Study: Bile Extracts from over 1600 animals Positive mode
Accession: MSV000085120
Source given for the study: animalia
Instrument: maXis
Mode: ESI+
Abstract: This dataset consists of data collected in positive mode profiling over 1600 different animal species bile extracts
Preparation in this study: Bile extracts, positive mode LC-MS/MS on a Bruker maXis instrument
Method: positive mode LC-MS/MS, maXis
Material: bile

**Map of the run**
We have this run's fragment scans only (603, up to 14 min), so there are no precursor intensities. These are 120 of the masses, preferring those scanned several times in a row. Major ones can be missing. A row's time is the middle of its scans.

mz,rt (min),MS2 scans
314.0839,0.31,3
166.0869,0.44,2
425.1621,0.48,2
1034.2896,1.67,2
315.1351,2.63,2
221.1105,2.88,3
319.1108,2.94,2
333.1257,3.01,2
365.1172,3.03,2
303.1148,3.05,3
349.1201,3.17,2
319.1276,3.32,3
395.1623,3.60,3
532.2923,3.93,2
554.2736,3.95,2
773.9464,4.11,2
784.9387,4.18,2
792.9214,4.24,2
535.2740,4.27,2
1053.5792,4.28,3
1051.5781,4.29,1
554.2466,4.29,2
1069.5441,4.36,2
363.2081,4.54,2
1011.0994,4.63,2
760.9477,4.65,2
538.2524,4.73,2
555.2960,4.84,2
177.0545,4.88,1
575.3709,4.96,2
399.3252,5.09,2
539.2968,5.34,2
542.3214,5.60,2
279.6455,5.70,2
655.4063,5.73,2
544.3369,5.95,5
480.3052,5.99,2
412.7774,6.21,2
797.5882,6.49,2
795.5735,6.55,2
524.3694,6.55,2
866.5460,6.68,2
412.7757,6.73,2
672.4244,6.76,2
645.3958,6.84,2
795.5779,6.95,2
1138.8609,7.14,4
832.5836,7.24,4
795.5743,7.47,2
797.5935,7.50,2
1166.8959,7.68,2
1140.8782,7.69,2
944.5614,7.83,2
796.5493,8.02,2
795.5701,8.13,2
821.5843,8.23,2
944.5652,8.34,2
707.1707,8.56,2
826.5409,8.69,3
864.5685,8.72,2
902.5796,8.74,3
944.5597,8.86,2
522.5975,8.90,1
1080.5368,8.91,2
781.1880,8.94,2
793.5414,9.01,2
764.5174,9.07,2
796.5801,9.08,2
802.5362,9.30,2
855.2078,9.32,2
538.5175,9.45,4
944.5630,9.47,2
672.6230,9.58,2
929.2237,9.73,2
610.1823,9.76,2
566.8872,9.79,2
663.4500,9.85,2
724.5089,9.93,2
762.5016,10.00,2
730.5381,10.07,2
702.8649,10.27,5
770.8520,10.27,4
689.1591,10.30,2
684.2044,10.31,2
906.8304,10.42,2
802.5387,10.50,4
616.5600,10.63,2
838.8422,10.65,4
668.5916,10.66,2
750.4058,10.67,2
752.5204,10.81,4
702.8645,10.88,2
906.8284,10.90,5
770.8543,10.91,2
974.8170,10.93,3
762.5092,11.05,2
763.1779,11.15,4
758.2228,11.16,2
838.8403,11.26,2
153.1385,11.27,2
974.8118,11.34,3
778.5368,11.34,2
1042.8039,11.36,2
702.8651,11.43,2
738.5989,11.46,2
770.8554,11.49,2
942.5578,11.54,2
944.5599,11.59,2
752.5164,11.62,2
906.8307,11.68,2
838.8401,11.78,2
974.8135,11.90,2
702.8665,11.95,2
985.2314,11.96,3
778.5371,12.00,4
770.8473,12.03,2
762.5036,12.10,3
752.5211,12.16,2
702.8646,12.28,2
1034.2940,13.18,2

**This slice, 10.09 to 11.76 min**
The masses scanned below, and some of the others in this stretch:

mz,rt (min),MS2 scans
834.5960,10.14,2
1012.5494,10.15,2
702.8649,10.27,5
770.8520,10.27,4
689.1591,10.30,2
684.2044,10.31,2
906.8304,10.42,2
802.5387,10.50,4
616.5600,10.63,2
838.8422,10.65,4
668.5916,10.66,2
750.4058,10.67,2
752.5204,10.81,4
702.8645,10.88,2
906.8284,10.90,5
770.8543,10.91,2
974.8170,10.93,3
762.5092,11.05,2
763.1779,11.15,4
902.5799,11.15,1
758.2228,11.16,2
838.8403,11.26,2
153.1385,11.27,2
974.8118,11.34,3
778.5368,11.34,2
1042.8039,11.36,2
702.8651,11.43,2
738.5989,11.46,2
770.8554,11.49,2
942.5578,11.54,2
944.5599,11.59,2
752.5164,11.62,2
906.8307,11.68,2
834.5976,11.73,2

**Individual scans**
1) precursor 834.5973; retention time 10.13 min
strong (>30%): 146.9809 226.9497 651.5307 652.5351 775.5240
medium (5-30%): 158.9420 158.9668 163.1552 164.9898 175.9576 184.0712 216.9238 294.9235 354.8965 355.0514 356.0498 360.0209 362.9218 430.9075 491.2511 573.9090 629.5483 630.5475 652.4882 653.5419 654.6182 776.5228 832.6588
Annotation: Tentative composition C48H85NO8P+. This scan alone may not settle the call.

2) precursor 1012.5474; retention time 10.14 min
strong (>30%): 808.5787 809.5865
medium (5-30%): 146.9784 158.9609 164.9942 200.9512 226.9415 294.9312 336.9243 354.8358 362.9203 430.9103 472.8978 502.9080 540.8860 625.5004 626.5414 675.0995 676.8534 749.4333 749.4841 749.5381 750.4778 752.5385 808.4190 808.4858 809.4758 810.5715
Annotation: Tentative composition C53H84NNaO14P+. This scan alone may not settle the call.

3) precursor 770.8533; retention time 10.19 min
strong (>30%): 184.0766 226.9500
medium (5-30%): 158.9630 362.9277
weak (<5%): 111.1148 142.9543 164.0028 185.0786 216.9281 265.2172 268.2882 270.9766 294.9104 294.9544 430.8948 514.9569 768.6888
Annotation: Reads as salt cluster ion. This scan alone may not settle the call. Confidence 0.88.

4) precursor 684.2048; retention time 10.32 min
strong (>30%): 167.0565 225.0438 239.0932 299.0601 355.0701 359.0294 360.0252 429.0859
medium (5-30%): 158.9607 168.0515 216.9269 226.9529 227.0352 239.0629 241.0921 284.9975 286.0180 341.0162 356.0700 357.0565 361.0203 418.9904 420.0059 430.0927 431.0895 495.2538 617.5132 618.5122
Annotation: Reads as siloxane background ion. Confidence 0.95.

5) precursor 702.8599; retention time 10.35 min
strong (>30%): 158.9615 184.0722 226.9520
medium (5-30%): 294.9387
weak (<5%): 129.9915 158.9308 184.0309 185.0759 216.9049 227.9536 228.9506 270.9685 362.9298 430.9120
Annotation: Reads as salt cluster ion. This scan alone may not settle the call. Confidence 0.79.

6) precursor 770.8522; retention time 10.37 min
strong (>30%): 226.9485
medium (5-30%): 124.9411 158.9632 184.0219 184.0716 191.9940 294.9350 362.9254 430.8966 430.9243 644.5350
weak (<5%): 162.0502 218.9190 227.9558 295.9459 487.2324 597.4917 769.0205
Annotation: Reads as salt cluster ion. Confidence 0.90.

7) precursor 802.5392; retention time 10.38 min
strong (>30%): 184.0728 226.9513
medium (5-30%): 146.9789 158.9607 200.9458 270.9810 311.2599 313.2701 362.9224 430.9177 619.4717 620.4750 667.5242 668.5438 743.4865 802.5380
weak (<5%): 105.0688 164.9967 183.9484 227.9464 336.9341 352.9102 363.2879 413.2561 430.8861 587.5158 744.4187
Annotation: C46H77NO8P+; most likely C46H78NO9P as [M+H-H2O]+. No structure assigned. Confidence 0.76.
Annotated peaks: 802.5380: precursor; 105.0688: C8H9+

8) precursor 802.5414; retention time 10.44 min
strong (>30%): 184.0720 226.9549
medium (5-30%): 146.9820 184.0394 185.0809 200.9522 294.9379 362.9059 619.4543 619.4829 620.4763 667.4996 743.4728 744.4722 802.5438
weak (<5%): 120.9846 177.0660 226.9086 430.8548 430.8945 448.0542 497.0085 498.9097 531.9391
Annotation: Tentative composition C44H78NNaO8P+. Confidence 0.87. Class: Glycerophospholipids. This scan alone may not settle the call.
Annotated peaks: 802.5438: precursor; 185.0809: C9H13O4+; 184.0394: C11H6NO2+; 146.9820: C2H5NaO4P+

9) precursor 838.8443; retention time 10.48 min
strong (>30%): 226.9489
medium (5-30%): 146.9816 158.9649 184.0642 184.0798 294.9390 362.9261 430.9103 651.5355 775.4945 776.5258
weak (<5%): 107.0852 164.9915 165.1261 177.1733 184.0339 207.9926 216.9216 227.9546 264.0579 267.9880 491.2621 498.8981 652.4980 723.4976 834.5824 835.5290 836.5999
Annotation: Reads as salt cluster ion. Confidence 0.89.

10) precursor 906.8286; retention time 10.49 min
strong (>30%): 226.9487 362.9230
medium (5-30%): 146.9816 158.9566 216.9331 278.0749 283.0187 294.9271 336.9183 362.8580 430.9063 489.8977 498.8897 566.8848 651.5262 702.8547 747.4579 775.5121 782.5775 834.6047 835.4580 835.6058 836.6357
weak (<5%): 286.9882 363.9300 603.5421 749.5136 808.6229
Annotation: Reads as salt cluster ion. This scan alone may not settle the call. Confidence 0.88.

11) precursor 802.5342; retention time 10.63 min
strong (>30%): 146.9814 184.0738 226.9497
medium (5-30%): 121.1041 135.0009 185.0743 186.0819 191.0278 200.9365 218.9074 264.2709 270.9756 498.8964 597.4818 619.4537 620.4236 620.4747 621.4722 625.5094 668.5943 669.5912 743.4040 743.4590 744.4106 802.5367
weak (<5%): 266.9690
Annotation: C46H77NO8P+; most likely C46H78NO9P as [M+H-H2O]+. No structure assigned.

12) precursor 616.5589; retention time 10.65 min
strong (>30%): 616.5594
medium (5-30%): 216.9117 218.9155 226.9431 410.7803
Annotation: Tentative composition C40H74NO3+. This scan alone may not settle the call.

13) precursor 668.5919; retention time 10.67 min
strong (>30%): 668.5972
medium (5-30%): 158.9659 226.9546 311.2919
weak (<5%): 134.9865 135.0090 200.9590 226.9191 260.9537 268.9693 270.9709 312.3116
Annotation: Tentative composition C44H78NO3+. This scan alone may not settle the call.

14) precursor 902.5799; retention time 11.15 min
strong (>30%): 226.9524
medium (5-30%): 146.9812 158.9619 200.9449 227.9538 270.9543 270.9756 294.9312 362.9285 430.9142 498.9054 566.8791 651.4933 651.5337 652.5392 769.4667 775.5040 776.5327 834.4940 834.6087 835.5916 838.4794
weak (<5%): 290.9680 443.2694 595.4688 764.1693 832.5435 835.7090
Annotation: Tentative composition C49H86NNaO10P+. This ion alone may not settle the call. Much of the strong signal is not assigned to this ion.

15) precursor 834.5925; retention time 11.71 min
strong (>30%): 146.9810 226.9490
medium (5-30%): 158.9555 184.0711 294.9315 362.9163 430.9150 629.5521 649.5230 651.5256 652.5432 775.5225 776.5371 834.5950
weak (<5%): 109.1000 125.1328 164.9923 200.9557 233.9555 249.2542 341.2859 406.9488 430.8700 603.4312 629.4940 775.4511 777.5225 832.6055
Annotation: Tentative composition C48H85NO8P+. This scan alone may not settle the call. Much of the strong signal is not assigned to this ion.

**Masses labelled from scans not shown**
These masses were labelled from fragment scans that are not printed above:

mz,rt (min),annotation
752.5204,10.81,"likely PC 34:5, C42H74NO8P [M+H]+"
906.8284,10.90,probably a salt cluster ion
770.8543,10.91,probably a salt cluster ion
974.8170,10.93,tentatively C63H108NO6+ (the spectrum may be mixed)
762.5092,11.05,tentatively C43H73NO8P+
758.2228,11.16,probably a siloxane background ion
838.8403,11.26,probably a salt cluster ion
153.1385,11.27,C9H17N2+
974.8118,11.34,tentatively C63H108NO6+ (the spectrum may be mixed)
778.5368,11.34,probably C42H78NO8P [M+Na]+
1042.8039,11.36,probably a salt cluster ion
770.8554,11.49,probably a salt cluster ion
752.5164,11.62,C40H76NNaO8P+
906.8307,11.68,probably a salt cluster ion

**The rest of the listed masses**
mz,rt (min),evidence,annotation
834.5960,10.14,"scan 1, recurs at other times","tentatively C48H85NO8P+ (perhaps background, or a peak's tail)"
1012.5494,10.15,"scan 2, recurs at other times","tentatively C53H84NNaO14P+ (perhaps background, or a peak's tail)"
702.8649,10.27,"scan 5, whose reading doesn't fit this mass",unlabelled
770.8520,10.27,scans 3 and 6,probably a salt cluster ion
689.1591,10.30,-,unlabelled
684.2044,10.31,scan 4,probably a siloxane background ion
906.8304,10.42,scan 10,probably a salt cluster ion
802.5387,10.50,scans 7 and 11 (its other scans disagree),probably C46H78NO9P [M+H-H2O]+
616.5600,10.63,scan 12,tentatively C40H74NO3+
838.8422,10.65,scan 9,probably a salt cluster ion
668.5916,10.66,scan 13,tentatively C44H78NO3+
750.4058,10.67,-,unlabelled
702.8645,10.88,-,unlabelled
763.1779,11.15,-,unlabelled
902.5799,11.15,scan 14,tentatively C49H86NNaO10P+ (the spectrum may be mixed)
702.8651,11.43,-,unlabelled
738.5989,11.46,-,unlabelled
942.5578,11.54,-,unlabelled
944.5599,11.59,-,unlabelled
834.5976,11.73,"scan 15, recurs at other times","tentatively C48H85NO8P+ (the spectrum may be mixed) (perhaps background, or a peak's tail)"